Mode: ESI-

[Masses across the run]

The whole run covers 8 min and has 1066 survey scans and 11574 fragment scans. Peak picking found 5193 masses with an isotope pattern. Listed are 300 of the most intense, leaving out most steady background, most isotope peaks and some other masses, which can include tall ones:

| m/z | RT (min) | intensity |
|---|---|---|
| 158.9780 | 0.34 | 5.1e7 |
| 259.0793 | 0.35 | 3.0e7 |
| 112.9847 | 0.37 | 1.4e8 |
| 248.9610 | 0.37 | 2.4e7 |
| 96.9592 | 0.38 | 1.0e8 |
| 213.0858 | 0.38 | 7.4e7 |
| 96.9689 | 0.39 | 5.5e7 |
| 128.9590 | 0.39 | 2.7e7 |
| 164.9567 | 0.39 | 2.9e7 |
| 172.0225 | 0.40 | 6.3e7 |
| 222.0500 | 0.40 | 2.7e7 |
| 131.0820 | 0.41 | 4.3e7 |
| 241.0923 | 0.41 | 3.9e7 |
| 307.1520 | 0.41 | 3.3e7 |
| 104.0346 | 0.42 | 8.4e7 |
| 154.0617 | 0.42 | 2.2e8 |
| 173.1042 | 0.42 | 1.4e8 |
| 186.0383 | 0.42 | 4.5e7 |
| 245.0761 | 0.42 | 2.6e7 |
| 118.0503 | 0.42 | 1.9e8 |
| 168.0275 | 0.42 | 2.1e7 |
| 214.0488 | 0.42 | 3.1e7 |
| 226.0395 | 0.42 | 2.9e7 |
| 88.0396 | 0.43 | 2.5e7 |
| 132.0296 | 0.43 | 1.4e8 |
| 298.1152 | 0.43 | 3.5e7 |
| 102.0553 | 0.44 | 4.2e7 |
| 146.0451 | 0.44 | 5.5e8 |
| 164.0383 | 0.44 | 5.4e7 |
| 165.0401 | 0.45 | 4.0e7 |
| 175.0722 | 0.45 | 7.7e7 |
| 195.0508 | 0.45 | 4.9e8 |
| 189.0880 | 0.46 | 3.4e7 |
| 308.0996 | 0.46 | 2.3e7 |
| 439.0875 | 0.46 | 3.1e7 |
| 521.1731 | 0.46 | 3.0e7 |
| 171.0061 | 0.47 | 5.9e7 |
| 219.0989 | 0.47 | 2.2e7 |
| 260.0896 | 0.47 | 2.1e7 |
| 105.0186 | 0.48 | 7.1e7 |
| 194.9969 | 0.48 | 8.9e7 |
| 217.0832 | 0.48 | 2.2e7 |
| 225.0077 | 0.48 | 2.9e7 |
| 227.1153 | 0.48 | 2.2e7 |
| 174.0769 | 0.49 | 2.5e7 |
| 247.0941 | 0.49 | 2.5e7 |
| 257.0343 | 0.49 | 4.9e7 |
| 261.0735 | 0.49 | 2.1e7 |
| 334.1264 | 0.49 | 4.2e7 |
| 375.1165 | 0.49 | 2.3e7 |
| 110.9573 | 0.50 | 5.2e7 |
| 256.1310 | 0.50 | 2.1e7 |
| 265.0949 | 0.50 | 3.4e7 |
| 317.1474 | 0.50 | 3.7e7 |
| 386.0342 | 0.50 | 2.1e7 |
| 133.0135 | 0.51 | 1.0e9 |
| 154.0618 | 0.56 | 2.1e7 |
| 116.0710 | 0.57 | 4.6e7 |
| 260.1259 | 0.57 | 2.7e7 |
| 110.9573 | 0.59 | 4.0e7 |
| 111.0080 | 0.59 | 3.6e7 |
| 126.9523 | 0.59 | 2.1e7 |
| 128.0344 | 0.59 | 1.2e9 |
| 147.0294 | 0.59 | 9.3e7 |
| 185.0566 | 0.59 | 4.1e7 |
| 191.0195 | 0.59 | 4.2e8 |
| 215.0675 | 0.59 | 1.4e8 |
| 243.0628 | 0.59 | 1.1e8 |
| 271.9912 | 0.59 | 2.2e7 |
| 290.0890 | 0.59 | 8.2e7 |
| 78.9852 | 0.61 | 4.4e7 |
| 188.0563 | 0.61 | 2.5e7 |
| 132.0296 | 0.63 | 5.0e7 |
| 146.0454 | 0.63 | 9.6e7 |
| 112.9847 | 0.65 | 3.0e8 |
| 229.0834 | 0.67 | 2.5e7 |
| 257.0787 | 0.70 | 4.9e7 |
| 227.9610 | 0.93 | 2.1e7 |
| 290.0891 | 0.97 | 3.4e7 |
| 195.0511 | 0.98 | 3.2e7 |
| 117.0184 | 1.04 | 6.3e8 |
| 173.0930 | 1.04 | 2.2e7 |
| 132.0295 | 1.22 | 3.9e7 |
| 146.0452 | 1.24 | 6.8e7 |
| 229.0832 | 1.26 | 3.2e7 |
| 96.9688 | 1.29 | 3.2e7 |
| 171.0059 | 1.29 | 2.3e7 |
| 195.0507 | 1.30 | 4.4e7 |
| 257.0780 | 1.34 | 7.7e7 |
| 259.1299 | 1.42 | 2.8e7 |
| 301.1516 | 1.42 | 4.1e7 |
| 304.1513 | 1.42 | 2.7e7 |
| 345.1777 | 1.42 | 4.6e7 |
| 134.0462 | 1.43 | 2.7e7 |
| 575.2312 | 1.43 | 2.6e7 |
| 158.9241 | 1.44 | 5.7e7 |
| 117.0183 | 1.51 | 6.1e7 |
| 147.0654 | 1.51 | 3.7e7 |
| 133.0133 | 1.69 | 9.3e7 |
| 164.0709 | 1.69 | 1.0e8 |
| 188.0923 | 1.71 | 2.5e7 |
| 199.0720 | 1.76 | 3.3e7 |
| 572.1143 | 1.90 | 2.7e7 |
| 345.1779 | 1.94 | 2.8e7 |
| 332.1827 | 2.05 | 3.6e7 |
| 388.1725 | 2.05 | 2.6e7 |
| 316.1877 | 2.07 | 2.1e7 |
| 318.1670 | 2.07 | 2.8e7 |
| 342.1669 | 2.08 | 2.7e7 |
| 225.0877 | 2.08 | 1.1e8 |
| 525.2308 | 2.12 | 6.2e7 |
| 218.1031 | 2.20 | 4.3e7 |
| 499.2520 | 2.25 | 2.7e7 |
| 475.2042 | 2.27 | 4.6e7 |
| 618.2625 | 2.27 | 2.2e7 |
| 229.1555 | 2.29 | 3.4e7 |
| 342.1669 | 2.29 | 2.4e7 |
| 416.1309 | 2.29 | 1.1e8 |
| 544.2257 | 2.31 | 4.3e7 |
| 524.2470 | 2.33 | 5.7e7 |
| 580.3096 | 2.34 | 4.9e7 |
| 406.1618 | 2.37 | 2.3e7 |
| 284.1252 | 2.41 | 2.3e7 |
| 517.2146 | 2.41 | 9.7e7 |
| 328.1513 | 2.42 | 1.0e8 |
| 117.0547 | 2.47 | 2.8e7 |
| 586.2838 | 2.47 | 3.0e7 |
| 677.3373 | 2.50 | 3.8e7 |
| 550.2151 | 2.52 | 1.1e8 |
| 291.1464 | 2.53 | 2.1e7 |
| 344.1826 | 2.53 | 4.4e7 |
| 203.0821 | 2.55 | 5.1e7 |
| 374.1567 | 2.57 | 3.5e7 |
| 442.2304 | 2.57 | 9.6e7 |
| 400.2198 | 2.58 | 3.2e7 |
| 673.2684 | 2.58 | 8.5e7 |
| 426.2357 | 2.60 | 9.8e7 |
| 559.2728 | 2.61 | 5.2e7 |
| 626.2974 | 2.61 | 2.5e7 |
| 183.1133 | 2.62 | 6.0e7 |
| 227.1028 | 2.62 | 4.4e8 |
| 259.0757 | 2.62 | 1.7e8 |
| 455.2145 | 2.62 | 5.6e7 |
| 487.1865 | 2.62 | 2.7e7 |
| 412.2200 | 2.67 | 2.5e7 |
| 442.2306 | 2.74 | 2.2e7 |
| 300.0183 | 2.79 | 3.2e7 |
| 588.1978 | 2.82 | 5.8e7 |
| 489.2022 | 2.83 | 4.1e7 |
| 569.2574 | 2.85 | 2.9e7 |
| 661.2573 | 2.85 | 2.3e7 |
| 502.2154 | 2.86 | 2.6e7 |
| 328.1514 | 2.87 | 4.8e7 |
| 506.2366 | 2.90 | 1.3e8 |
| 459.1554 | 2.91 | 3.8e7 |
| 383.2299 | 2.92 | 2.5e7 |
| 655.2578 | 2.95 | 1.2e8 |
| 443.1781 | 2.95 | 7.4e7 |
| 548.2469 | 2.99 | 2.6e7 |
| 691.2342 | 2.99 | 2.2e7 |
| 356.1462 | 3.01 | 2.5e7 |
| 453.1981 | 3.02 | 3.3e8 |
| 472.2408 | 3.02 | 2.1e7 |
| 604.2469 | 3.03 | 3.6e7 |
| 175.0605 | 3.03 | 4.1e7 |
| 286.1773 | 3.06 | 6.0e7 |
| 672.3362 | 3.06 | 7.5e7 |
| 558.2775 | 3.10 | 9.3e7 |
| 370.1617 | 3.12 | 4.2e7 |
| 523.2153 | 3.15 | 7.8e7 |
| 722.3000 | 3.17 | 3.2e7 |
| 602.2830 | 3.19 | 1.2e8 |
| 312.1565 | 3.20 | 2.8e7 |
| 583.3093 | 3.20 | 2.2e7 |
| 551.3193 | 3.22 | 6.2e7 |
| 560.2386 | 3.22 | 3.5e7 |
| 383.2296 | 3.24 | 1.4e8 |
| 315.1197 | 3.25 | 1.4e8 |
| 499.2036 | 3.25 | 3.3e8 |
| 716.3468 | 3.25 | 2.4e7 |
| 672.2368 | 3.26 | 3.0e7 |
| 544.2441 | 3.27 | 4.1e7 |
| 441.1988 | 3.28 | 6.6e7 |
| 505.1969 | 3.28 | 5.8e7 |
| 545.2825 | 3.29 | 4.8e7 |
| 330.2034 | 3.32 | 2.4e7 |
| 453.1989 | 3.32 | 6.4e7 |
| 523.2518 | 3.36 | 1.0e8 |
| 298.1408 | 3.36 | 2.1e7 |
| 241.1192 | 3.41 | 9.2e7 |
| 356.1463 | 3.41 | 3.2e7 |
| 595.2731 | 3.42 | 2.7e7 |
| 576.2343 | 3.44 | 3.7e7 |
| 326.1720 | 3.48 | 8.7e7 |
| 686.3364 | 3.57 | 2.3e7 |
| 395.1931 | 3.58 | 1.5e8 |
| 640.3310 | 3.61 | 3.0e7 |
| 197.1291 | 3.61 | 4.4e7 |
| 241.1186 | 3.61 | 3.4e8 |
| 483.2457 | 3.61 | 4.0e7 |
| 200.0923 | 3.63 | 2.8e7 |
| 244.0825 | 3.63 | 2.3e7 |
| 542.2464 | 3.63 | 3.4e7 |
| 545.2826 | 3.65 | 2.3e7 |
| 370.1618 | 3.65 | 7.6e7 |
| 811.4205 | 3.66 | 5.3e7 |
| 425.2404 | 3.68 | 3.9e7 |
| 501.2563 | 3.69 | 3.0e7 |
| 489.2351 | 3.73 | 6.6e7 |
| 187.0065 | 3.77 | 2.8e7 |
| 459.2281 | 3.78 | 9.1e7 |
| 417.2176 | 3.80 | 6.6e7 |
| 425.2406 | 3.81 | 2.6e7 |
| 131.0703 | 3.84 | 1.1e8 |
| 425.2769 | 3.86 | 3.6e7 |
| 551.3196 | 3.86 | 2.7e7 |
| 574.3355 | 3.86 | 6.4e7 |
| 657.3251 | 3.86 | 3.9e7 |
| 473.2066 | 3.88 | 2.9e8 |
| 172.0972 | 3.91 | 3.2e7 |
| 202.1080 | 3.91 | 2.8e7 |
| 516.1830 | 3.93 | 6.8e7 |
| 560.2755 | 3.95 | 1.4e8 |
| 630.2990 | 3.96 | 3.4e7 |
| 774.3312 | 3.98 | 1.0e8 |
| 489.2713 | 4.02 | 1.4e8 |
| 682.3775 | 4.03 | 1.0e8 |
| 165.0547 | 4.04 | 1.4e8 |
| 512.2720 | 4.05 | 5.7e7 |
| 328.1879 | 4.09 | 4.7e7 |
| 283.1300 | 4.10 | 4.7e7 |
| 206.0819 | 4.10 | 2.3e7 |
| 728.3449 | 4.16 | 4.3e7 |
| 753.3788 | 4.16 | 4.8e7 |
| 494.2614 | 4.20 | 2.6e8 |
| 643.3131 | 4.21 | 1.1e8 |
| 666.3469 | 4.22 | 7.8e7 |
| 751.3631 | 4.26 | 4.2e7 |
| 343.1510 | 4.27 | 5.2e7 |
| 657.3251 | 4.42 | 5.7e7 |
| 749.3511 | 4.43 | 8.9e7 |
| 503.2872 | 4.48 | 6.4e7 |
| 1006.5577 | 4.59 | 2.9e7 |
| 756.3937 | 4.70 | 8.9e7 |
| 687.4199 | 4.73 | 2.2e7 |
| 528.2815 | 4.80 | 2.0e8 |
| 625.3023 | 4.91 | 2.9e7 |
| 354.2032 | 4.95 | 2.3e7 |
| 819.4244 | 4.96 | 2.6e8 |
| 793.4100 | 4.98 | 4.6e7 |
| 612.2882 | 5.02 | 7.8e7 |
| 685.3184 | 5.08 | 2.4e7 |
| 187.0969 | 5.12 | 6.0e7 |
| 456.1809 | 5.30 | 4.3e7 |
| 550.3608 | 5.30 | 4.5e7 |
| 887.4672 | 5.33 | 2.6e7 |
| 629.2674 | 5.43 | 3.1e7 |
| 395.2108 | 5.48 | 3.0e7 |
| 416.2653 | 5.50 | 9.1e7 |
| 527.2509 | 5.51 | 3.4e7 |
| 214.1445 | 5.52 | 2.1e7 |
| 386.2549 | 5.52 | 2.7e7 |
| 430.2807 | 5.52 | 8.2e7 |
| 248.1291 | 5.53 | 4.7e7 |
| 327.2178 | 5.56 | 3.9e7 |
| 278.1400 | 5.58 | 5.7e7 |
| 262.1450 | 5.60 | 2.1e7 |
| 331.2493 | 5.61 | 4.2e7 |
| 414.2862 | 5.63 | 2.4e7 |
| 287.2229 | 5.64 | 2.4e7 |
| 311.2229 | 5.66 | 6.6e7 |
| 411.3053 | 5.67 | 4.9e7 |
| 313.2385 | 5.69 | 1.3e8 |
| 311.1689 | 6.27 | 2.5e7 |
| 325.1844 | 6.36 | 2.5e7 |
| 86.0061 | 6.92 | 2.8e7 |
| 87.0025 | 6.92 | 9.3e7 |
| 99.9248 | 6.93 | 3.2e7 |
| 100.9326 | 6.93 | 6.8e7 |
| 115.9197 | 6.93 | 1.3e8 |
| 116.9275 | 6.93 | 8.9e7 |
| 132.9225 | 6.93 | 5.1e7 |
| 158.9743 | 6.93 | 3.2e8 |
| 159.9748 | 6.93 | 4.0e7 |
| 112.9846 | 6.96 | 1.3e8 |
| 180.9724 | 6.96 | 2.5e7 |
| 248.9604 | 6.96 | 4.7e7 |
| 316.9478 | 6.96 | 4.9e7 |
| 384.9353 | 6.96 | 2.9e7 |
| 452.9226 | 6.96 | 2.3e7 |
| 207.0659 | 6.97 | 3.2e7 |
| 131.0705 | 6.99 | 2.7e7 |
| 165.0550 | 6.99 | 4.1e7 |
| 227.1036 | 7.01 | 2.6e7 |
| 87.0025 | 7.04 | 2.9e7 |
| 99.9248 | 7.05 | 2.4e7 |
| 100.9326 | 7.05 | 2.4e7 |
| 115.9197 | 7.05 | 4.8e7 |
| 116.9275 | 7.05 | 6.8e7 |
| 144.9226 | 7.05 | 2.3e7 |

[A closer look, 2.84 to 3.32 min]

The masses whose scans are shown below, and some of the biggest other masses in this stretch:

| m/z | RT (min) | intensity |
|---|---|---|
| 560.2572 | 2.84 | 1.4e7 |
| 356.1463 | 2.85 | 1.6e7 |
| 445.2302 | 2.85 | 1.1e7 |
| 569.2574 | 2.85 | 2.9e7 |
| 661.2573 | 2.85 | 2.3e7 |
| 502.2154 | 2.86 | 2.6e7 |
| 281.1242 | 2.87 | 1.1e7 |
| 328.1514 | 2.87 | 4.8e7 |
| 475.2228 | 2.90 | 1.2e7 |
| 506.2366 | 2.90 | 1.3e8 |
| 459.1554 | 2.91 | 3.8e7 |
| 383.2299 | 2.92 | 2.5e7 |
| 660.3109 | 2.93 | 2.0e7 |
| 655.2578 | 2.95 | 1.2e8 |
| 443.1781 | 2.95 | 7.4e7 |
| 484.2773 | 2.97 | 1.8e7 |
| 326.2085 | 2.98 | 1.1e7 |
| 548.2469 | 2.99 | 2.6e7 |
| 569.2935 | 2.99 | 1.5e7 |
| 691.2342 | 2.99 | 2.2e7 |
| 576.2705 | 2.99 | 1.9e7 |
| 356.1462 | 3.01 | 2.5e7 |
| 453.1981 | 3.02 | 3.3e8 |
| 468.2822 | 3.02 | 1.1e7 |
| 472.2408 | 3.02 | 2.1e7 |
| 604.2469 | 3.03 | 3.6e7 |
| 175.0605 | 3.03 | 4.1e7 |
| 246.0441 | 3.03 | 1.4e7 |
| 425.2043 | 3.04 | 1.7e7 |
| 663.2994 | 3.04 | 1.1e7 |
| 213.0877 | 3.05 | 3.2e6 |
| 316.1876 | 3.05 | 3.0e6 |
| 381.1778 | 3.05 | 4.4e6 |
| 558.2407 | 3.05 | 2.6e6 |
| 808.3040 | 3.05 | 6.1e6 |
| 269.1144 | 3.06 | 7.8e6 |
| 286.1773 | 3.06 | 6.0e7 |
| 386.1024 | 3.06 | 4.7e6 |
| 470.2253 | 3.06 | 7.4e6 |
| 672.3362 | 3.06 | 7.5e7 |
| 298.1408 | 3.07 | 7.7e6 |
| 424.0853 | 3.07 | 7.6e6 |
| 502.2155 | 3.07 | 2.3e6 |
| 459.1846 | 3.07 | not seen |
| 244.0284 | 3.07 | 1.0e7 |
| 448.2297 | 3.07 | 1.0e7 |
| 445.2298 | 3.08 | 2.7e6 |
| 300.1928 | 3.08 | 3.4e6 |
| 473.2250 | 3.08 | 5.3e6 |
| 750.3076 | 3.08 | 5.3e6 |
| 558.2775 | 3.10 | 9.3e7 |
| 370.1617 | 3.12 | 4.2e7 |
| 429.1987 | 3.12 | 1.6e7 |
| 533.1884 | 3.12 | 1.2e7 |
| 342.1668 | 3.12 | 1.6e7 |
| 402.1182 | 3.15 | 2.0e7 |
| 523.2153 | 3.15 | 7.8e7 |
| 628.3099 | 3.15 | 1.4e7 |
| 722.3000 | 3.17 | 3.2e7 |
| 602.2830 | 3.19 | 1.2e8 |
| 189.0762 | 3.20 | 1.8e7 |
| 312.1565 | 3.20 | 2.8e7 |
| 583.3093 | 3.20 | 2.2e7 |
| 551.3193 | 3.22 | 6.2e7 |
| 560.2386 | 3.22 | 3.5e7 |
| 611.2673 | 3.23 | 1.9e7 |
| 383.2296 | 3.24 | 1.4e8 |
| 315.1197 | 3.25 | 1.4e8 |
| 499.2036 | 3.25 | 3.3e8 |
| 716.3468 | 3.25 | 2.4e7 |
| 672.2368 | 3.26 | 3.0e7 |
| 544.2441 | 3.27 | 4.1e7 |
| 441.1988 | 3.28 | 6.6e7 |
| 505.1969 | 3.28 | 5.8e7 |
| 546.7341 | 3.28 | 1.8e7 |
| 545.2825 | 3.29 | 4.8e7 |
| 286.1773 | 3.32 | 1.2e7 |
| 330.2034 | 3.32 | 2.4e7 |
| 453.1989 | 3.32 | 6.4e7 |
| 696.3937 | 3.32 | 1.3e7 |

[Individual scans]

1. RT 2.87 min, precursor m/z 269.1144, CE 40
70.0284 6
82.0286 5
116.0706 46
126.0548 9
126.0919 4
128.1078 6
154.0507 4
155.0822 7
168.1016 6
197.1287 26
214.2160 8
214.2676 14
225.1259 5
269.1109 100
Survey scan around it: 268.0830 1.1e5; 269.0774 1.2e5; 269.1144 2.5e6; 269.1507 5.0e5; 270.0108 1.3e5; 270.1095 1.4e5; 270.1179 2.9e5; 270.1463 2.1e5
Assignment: Ion formula C12H17N2O5-; adduct and structure open. Likely class: Carboxylic acids and derivatives.
Peaks:
  70.0284 C3H4NO-
  82.0286 C4H4NO-
  116.0706 C5H10NO2-
  126.0548 C6H8NO2-
  126.0919 C7H12NO-
  128.1078 C7H14NO-
  154.0507 C7H8NO3-
  155.0822 C7H11N2O2-
  168.1016 C9H14NO2-
  197.1287 C10H17N2O2- (C2O3 lost)
  269.1109 C12H17N2O5- precursor

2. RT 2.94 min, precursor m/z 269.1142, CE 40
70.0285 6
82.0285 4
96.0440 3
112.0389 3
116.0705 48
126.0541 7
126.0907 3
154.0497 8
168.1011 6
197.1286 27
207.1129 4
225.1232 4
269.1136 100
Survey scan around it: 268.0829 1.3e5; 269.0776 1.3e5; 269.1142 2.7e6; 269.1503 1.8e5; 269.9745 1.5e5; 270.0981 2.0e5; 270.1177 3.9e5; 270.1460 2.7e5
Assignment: Ion C12H17N2O5-, likely [M-H]- of C12H18N2O5; structure open. Likely class: Carboxylic acids and derivatives.
Peaks:
  70.0285 C3H4NO-
  82.0285 C4H4NO-
  96.0440 C5H6NO-
  112.0389 C5H6NO2-
  116.0705 C5H10NO2-
  126.0541 C6H8NO2-
  126.0907 C7H12NO-
  154.0497 C7H8NO3-
  168.1011 C9H14NO2-
  197.1286 C10H17N2O2- (C2O3 lost)
  207.1129 C11H15N2O2- (CH2O3 lost)
  225.1232 C11H17N2O3- (CO2 lost)
  269.1136 C12H17N2O5- precursor

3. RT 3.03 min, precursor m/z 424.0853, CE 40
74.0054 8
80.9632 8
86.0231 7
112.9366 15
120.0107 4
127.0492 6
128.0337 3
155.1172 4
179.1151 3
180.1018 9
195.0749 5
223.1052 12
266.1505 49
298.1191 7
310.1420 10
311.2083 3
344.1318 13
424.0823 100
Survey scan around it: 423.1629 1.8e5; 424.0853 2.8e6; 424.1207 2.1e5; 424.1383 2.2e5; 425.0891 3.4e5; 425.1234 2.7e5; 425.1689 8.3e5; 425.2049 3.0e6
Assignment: Candidate ion formulas, none certain: C14H22N3O8S2-, score 0.54. The first would be C14H23N3O8S2 as [M-H]-. Assuming C14H22N3O8S2-: fragment formulas: 298.1191 C13H20N3O3S-, 266.1505 C13H20N3O3-, 195.0749 C9H11N2O3-, 180.1018 C10H14NO2-, 155.1172 C8H15N2O-, 128.0337 C5H6NO3-, 127.0492 C5H7N2O2-, 120.0107 C3H6NO2S-, 112.9366 HO3S2-, 86.0231 C3H4NO2-, 80.9632 HO3S-, 74.0054 C2H4NS-. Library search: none.

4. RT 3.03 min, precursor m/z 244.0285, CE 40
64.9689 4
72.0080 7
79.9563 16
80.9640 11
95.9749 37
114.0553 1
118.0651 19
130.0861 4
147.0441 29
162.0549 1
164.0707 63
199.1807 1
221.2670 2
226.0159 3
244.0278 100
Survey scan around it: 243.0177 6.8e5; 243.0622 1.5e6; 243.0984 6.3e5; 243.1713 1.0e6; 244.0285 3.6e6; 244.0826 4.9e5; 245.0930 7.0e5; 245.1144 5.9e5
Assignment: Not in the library, but it fragments like 3-Phenyllactic acid sulfate (O=C(O)C(Cc1ccccc1)OS(=O)(=O)O) offset by -0.9840 = +HN -O. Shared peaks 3, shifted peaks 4. That gives C9H11NO5S ([M-H]-). The link is tentative.
Peaks:
  72.0080 C2H2NO2-
  118.0651 C8H8N-
  147.0441 C9H7O2- (H3NO3S lost)
  164.0707 C9H10NO2- (SO3 lost)
  244.0278 C9H10NO5S- precursor

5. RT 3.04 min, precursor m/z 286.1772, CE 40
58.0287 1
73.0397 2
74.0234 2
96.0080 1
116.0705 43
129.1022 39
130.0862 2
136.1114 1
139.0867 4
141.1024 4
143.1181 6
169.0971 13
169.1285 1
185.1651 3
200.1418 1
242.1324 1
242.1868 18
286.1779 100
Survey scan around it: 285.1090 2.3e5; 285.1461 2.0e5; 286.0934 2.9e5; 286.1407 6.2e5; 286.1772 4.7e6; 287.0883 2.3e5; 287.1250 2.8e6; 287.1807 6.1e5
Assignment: Mass differences fit CO2 to 242.1868. Candidate ion formulas, none certain: C13H24N3O4-, score 0.61. The first would be C13H25N3O4 as [M-H]-. Assuming C13H24N3O4-: assigned product ions: 242.1868 C12H24N3O2-, 185.1651 C10H21N2O-, 169.0971 C8H13N2O2-, 143.1181 C7H15N2O-, 141.1024 C7H13N2O-, 139.0867 C7H11N2O-, 130.0862 C6H12NO2-, 129.1022 C6H13N2O-, 116.0705 C5H10NO2-, 73.0397 C2H5N2O-. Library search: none.

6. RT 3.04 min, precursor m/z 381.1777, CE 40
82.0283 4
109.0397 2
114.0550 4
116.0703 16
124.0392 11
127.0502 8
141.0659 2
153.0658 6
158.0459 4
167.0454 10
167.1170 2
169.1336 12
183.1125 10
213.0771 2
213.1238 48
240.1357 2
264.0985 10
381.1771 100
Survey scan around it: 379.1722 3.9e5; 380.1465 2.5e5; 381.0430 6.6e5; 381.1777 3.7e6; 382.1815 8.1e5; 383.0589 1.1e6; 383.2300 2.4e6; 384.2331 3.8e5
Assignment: Ion C17H25N4O6-, likely [M-H]- of C17H26N4O6; structure open.
Ranked candidates for C17H26N4O6 [M-H]-:
  CC(C)C(NC(=O)C1CCCN1C(=O)CNC(=O)C1CCC(=O)N1)C(=O)O (in silico), p=10%
  CCCC(NC(=O)C1CCCN1C(=O)CNC(=O)C1CCC(=O)N1)C(=O)O (in silico), p=4%
  not listed, p=86%
Peaks:
  82.0283 C4H4NO-
  109.0397 C5H5N2O-
  114.0550 C5H8NO2-
  116.0703 C5H10NO2-
  124.0392 C6H6NO2-
  127.0502 C5H7N2O2-
  141.0659 C6H9N2O2-
  153.0658 C7H9N2O2-
  167.0454 C7H7N2O3-
  167.1170 C9H15N2O-
  169.1336 C9H17N2O-
  183.1125 C9H15N2O2-
  213.1238 C10H17N2O3-
  381.1771 C17H25N4O6- precursor

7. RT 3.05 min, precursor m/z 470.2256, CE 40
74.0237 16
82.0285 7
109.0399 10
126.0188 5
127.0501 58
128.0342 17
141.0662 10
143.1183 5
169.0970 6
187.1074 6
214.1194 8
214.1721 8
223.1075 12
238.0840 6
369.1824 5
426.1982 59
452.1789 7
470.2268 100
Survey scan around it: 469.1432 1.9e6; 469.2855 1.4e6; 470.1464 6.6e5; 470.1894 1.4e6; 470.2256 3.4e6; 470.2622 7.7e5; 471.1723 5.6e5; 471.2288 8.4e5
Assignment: By mass alone: 128.0342 C5H6NO3-, 126.0188 C5H4NO3-, 74.0237 C2H4NO2-. Formula: undetermined. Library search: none.

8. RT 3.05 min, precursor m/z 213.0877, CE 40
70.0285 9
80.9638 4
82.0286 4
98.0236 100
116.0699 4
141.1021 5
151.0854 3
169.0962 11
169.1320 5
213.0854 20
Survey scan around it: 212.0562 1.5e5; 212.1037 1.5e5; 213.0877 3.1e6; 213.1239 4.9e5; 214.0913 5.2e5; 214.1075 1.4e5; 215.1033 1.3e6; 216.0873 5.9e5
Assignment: Ion formula C9H13N2O4-; adduct and structure open. Likely class: Carboxylic acids and derivatives.
Peaks:
  70.0285 C3H4NO-
  82.0286 C4H4NO-
  98.0236 C4H4NO2-
  141.1021 C7H13N2O- (C2O3 lost)
  169.0962 C8H13N2O2- (CO2 lost)
  213.0854 C9H13N2O4- precursor

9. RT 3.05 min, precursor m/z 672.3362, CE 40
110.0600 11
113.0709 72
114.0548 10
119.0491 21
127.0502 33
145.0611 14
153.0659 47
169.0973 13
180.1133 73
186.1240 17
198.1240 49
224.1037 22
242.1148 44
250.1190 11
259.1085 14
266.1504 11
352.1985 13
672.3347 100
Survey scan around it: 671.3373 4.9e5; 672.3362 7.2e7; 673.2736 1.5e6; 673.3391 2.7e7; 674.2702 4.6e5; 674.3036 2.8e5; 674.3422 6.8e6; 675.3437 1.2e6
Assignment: By mass alone: 114.0548 C5H8NO2-, 113.0709 C5H9N2O-. Formula: undetermined. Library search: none.

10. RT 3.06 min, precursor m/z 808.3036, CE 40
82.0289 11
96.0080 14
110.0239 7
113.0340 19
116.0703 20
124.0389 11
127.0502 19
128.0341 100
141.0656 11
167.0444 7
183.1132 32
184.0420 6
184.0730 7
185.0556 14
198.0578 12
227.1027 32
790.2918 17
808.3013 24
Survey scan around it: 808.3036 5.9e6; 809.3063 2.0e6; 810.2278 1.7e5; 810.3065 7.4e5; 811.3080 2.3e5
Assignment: Mass differences fit H2O to 790.2918. By mass alone: 128.0341 C5H6NO3-, 116.0703 C5H10NO2-, 113.0340 C4H5N2O2-, 110.0239 C5H4NO2-, 96.0080 C4H2NO2-, 82.0289 C4H4NO-. Formula: undetermined. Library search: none.

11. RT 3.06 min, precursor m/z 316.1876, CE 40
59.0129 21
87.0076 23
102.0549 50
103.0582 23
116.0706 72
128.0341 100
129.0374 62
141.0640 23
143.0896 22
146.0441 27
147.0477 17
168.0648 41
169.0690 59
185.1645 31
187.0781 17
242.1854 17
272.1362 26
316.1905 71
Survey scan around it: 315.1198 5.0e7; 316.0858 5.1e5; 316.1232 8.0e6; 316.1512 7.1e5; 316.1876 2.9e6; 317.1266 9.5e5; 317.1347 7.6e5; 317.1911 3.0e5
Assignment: Ion C14H26N3O5-, likely [M-H]- of C14H27N3O5; structure open. This spectrum alone may not be enough to confirm it. The spectrum may be mixed.
Ranked candidates for C14H27N3O5 [M-H]-:
  Ser-Val-Ile, CCC(C)C(NC(=O)C(NC(=O)C(N)CO)C(C)C)C(=O)O, p=8%
  Ser-Val-Leu, CC(C)CC(NC(=O)C(NC(=O)C(N)CO)C(C)C)C(=O)O, p=5%
  not listed, p=87%
Peaks:
  59.0129 C2H3O2-
  87.0076 C3H3O3-
  102.0549 C4H8NO2-
  116.0706 C5H10NO2-
  128.0341 C5H6NO3-
  146.0441 C5H8NO4-
  168.0648 C8H10NO3-
  185.1645 C10H21N2O-
  242.1854 C12H24N3O2- (C2H2O3 lost)

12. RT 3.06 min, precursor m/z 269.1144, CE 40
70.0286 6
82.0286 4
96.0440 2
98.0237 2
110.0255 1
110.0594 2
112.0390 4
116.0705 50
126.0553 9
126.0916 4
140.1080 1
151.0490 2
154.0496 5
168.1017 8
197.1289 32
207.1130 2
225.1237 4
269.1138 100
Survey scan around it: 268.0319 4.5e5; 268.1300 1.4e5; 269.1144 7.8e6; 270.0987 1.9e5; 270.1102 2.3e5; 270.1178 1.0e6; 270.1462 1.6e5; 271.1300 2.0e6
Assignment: Ion C12H17N2O5-, likely [M-H]- of C12H18N2O5; structure open. Likely class: Carboxylic acids and derivatives.
Peaks:
  70.0286 C3H4NO-
  82.0286 C4H4NO-
  96.0440 C5H6NO-
  110.0594 C6H8NO-
  112.0390 C5H6NO2-
  116.0705 C5H10NO2-
  126.0553 C6H8NO2-
  126.0916 C7H12NO-
  154.0496 C7H8NO3-
  168.1017 C9H14NO2-
  197.1289 C10H17N2O2- (C2O3 lost)
  225.1237 C11H17N2O3- (CO2 lost)
  269.1138 C12H17N2O5- precursor

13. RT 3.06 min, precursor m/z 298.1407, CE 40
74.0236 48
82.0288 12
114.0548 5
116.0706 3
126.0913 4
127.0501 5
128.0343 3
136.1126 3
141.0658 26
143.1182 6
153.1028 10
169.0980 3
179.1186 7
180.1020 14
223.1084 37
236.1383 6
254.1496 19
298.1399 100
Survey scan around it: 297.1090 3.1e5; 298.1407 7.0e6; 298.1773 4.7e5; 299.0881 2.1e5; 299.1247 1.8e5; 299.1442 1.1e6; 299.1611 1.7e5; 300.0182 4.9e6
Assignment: Ion C13H20N3O5-, likely [M-H]- of C13H21N3O5; structure open.
Ranked candidates for C13H21N3O5 [M-H]-:
  CCC(C)C(NC(=O)C1CCC(=O)N1)C(=O)NCC(=O)O (in silico), p=13%
  not listed, p=87%
Peaks:
  74.0236 C2H4NO2-
  82.0288 C4H4NO-
  114.0548 C5H8NO2-
  116.0706 C5H10NO2-
  126.0913 C7H12NO-
  127.0501 C5H7N2O2-
  128.0343 C5H6NO3-
  136.1126 C9H14N-
  141.0658 C6H9N2O2-
  143.1182 C7H15N2O-
  153.1028 C8H13N2O-
  169.0980 C8H13N2O2-
  179.1186 C10H15N2O-
  180.1020 C10H14NO2-
  223.1084 C11H15N2O3- (C2H5NO2 lost)
  236.1383 C12H18N3O2- (CH2O3 lost)
  254.1496 C12H20N3O3- (CO2 lost)
  298.1399 C13H20N3O5- precursor

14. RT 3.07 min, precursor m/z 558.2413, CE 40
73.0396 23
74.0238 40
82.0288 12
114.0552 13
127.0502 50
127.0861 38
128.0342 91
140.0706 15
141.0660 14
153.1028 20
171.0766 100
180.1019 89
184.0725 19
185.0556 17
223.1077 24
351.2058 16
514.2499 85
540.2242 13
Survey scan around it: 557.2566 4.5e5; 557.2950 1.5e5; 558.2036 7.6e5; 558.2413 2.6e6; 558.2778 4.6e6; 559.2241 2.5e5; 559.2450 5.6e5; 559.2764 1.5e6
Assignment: Ion formula C23H36N5O11-; adduct and structure open. This ion alone may not settle the call.
Peaks:
  73.0396 C2H5N2O-
  74.0238 C2H4NO2-
  82.0288 C4H4NO-
  114.0552 C5H8NO2-
  127.0502 C5H7N2O2-
  127.0861 C6H11N2O-
  128.0342 C5H6NO3-
  140.0706 C7H10NO2-
  141.0660 C6H9N2O2-
  153.1028 C8H13N2O-
  171.0766 C7H11N2O3-
  180.1019 C10H14NO2-
  185.0556 C7H9N2O4-
  223.1077 C11H15N2O3-
  351.2058 C22H27N2O2-
  514.2499 C22H36N5O9- (CO2 lost)
  540.2242 C23H34N5O10- (H2O lost)

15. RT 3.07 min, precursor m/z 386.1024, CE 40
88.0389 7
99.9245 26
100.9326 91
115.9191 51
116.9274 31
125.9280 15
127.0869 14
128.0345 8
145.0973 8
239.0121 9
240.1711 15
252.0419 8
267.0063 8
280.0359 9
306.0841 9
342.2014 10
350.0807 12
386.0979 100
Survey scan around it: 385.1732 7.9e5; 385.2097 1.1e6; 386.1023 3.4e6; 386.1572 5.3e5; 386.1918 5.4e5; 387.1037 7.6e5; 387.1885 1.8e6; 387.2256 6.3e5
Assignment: Mass differences fit 2 H2O to 350.0807. By mass alone: 128.0345 C5H6NO3-, 88.0389 C3H6NO2-. Formula: undetermined. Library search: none.

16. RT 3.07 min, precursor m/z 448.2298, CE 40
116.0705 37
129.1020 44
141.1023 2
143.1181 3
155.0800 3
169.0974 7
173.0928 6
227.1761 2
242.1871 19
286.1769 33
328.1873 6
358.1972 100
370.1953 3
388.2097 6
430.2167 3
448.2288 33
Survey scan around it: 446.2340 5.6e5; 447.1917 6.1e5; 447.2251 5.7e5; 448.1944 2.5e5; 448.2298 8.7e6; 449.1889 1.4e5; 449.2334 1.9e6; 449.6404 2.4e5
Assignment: Mass differences fit C6H10O5 to 286.1769. Candidate ion formulas, none certain: C19H34N3O9-, score 0.61. The first would be C19H35N3O9 as [M-H]-. Assuming C19H34N3O9-: fragments: 358.1972 C16H28N3O6-, 328.1873 C15H26N3O5-, 173.0928 C7H13N2O3-, 169.0974 C8H13N2O2-, 129.1020 C6H13N2O-, 116.0705 C5H10NO2-. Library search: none.

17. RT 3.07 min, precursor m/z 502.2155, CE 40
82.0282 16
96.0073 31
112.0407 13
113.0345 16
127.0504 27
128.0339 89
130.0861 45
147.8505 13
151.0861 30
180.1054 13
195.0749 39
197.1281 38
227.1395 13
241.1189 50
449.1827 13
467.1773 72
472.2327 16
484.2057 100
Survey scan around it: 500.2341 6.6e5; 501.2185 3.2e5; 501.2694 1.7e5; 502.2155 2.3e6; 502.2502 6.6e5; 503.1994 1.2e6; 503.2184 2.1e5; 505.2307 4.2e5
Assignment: Ion formula C20H32N5O10-; adduct and structure open. Likely class: Polypeptides. A better scan would help confirm this.
Peaks:
  82.0282 C4H4NO-
  96.0073 C4H2NO2-
  112.0407 C5H6NO2-
  113.0345 C4H5N2O2-
  127.0504 C5H7N2O2-
  128.0339 C5H6NO3-
  130.0861 C6H12NO2-
  151.0861 C8H11N2O-
  195.0749 C9H11N2O3-
  197.1281 C10H17N2O2-
  227.1395 C11H19N2O3-
  241.1189 C11H17N2O4-
  449.1827 C17H29N4O10- (C3H3N lost)
  467.1773 C20H27N4O9- (H2O + NH3 lost)

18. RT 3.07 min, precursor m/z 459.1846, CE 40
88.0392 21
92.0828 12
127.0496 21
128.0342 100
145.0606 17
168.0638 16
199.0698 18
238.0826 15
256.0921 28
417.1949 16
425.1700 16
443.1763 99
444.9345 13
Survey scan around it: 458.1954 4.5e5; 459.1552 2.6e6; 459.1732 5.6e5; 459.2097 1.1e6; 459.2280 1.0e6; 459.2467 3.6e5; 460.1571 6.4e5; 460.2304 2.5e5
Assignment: By mass alone: 128.0342 C5H6NO3-, 88.0392 C3H6NO2-. Formula: undetermined. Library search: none.

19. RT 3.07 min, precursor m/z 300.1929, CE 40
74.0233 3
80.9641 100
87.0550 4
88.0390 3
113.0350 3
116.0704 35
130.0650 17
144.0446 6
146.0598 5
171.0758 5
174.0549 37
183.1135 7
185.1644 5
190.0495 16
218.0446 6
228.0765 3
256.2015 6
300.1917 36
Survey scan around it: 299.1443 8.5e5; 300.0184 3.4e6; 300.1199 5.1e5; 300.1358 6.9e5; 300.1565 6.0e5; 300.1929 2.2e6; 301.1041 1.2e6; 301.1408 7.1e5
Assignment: Best ion formula, uncertain: C14H26N3O4-. This spectrum alone may not be enough to confirm it. Much of the strong signal is not assigned to this ion. The spectrum may be mixed.

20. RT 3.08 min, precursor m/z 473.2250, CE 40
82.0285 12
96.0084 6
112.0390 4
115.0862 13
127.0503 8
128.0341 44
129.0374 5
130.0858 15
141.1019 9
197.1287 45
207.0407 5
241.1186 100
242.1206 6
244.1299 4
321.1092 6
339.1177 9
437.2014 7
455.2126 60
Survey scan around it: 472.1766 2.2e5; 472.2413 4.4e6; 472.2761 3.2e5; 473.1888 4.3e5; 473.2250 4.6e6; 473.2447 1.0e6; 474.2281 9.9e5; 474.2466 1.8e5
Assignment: Mass differences fit H2O to 455.2126. By mass alone: 128.0341 C5H6NO3-, 115.0862 C5H11N2O-, 96.0084 C4H2NO2-. Candidate ion formulas, none certain: C21H29N8O5-, score 0.12; C25H33N2O7-, score 0.12. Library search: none.

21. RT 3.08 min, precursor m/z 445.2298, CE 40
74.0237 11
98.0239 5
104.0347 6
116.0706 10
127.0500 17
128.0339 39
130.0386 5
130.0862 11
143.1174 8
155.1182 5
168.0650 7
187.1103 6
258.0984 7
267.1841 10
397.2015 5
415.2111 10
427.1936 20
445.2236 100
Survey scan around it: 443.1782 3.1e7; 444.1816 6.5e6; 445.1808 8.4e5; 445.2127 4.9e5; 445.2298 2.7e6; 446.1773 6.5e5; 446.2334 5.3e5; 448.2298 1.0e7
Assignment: By mass alone: 128.0339 C5H6NO3-, 116.0706 C5H10NO2-, 104.0347 C3H6NO3-, 98.0239 C4H4NO2-, 74.0237 C2H4NO2-. Formula: undetermined. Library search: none.

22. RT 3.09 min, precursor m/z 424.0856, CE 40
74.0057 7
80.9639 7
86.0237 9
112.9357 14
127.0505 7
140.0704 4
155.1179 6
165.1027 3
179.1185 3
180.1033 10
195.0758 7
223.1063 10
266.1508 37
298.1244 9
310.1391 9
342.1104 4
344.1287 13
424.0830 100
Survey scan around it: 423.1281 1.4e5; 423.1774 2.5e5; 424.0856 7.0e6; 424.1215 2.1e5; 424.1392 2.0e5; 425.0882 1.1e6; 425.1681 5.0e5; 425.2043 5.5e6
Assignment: Mass differences fit SO3 to 344.1287. By mass alone: 86.0237 C3H4NO2-. Formula: undetermined. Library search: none.

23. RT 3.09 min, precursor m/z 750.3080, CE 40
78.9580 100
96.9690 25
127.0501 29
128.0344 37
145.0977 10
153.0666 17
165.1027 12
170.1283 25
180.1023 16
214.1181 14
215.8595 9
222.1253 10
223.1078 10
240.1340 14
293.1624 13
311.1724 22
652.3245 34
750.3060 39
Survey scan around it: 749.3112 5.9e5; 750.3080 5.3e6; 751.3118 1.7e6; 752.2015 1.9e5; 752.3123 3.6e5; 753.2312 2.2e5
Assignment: Mass differences fit H3PO4 to 652.3245. By mass alone: 128.0344 C5H6NO3-. Formula: undetermined. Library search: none.

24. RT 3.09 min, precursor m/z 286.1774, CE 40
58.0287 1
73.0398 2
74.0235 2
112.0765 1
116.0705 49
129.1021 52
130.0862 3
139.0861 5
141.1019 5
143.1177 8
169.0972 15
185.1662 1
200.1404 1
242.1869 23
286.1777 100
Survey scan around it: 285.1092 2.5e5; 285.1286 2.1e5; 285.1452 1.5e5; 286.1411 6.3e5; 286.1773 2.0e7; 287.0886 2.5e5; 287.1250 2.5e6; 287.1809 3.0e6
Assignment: Mass differences fit CO2 to 242.1869. Candidate ion formulas, none certain: C13H24N3O4-, score 0.58. The first would be C13H25N3O4 as [M-H]-. Assuming C13H24N3O4-: assigned product ions: 242.1869 C12H24N3O2-, 169.0972 C8H13N2O2-, 143.1177 C7H15N2O-, 141.1019 C7H13N2O-, 139.0861 C7H11N2O-, 130.0862 C6H12NO2-, 129.1021 C6H13N2O-, 116.0705 C5H10NO2-, 73.0398 C2H5N2O-. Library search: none. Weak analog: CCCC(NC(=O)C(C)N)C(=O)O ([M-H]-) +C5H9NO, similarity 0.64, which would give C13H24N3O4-.

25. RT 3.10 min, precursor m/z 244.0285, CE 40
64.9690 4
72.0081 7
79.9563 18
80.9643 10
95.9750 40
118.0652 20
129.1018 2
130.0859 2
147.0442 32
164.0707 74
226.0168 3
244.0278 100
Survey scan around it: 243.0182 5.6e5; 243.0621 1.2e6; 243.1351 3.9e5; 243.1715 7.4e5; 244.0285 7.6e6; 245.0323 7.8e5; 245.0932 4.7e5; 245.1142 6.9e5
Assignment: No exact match. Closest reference: 3-Phenyllactic acid sulfate, O=C(O)C(Cc1ccccc1)OS(=O)(=O)O ([M-H]- 245.0125), shifted by -0.9840 (+HN -O). 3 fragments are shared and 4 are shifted. That gives C9H11NO5S ([M-H]-). The link is tentative.
Peaks:
  72.0081 C2H2NO2-
  118.0652 C8H8N-
  147.0442 C9H7O2- (H3NO3S lost)
  164.0707 C9H10NO2- (SO3 lost)
  244.0278 C9H10NO5S- precursor

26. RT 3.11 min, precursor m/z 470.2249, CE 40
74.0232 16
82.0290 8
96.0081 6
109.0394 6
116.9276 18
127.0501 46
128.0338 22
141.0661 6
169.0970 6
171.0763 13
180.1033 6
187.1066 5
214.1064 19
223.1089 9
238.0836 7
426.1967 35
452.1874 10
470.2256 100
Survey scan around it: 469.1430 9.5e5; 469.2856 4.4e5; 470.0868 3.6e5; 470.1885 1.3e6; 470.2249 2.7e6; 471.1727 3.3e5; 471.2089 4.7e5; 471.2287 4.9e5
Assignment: By mass alone: 96.0081 C4H2NO2-, 82.0290 C4H4NO-, 74.0232 C2H4NO2-. Formula: undetermined. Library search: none.

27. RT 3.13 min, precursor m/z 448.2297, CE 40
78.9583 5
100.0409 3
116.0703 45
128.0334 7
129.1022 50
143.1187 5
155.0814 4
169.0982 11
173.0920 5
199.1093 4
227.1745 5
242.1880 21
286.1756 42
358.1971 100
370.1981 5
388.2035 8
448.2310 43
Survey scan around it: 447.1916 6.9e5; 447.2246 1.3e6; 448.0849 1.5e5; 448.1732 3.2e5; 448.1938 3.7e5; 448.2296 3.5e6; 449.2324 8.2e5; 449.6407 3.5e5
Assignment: Mass differences fit C6H10O5 to 286.1756. By mass alone: 116.0703 C5H10NO2-. Candidate ion formulas, none certain: C19H34N3O9-, score 0.39. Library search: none.

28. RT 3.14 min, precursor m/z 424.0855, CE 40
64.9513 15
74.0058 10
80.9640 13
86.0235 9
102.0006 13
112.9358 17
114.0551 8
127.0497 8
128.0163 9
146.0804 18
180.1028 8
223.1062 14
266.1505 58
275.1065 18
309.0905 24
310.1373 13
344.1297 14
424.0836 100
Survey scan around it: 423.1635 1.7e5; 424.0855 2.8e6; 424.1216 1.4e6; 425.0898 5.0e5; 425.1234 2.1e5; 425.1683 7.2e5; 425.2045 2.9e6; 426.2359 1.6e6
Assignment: By mass alone: 146.0804 C6H12NO3-, 114.0551 C5H8NO2-, 86.0235 C3H4NO2-. Candidate ion formulas, none certain: C14H22N3O8S2-, score 0.47. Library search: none.

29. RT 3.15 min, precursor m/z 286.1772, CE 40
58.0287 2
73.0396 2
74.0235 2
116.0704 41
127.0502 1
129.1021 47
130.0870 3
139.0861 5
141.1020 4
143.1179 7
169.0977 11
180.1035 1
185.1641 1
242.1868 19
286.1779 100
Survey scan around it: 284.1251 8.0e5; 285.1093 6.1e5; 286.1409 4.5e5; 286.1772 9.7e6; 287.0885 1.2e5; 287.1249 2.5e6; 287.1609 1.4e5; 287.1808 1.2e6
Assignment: Mass differences fit CO2 to 242.1868. Candidate ion formulas, none certain: C13H24N3O4-, score 0.62. The first would be C13H25N3O4 as [M-H]-. Assuming C13H24N3O4-: assigned ions: 242.1868 C12H24N3O2-, 169.0977 C8H13N2O2-, 143.1179 C7H15N2O-, 141.1020 C7H13N2O-, 139.0861 C7H11N2O-, 130.0870 C6H12NO2-, 129.1021 C6H13N2O-, 116.0704 C5H10NO2-, 74.0235 C2H4NO2-. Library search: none.

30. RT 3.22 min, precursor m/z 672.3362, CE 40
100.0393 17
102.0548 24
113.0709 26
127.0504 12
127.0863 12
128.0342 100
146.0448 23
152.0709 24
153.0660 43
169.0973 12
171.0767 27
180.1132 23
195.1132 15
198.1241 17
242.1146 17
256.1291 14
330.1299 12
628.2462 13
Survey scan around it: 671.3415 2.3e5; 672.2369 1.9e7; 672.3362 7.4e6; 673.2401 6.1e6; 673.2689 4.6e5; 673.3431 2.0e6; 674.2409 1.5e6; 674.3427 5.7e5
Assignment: By mass alone: 128.0342 C5H6NO3-, 113.0709 C5H9N2O-, 102.0548 C4H8NO2-, 100.0393 C4H6NO2-. Formula: undetermined. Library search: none. The spectrum may be mixed.

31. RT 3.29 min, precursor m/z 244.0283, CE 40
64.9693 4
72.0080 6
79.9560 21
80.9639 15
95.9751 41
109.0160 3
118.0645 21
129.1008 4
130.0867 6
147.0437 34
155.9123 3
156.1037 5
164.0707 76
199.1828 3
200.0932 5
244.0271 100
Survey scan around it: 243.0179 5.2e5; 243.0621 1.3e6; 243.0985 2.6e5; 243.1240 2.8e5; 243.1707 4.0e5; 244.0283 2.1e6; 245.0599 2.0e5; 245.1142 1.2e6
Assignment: Ion formula C9H10NO5S-; adduct and structure open. Likely class: Carboxylic acids and derivatives.
Peaks:
  64.9693 HO2S-
  72.0080 C2H2NO2-
  80.9639 HO3S-
  118.0645 C8H8N-
  147.0437 C9H7O2- (H3NO3S lost)
  164.0707 C9H10NO2- (SO3 lost)
  244.0271 C9H10NO5S- precursor

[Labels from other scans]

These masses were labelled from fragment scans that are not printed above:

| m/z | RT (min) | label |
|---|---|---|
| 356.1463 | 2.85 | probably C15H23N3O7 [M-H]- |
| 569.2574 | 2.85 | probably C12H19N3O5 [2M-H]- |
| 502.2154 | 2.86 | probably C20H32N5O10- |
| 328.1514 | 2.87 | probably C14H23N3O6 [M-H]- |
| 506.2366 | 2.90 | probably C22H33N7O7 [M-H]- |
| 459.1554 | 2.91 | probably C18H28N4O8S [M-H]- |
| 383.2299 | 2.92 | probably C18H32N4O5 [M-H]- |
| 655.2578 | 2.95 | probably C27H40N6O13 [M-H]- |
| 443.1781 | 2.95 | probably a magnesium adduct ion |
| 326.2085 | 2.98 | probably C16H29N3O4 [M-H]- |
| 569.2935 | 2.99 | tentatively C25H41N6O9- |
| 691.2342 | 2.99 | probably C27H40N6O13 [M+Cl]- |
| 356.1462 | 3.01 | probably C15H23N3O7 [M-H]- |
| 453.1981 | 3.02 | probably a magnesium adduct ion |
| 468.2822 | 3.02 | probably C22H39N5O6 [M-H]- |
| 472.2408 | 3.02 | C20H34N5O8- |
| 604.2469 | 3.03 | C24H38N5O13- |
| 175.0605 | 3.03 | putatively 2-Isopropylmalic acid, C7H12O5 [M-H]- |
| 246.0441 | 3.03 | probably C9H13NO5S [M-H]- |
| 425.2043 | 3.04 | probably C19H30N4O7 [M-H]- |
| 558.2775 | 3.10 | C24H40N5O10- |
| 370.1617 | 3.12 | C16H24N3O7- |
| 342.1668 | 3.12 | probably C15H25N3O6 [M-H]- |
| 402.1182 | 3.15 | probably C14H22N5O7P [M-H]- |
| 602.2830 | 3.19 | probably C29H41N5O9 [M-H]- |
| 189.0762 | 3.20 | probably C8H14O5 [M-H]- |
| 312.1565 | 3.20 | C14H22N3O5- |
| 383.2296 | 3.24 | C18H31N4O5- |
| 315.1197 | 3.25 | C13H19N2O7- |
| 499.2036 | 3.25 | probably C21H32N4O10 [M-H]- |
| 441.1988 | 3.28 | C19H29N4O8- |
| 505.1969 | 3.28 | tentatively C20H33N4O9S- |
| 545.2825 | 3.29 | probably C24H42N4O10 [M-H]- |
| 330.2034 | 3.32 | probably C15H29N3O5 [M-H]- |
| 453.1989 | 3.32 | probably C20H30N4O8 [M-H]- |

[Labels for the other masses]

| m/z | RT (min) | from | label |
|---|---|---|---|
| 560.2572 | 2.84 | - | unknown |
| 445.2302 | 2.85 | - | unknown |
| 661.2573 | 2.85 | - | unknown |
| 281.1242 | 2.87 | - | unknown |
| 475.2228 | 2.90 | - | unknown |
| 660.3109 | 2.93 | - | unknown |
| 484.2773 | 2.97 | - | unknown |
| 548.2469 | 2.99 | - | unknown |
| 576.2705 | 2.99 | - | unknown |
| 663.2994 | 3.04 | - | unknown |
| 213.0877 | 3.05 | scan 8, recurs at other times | C9H13N2O4- (perhaps background, or a peak's tail) |
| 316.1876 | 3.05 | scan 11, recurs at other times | probably C14H27N3O5 [M-H]- (the spectrum may be mixed) (perhaps background, or a peak's tail) |
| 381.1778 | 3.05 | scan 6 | probably C17H26N4O6 [M-H]- |
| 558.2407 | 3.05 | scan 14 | probably C23H36N5O11- |
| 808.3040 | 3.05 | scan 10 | unknown |
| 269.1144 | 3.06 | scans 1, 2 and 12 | probably C12H18N2O5 [M-H]- |
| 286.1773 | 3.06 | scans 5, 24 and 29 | unknown |
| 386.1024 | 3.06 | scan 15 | unknown |
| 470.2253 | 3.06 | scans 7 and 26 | unknown |
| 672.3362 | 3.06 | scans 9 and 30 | unknown |
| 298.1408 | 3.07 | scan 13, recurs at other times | probably C13H21N3O5 [M-H]- (perhaps background, or a peak's tail) |
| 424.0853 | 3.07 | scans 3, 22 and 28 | unknown |
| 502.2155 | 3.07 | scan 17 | probably C20H32N5O10- |
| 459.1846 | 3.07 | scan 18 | unknown |
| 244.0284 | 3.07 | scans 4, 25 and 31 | probably C9H11NO5S [M-H]- |
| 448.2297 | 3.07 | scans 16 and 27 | unknown |
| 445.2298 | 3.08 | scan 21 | unknown |
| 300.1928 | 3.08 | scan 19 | tentatively C14H26N3O4- (the spectrum may be mixed) |
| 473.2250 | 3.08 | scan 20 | unknown |
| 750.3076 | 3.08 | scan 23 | unknown |
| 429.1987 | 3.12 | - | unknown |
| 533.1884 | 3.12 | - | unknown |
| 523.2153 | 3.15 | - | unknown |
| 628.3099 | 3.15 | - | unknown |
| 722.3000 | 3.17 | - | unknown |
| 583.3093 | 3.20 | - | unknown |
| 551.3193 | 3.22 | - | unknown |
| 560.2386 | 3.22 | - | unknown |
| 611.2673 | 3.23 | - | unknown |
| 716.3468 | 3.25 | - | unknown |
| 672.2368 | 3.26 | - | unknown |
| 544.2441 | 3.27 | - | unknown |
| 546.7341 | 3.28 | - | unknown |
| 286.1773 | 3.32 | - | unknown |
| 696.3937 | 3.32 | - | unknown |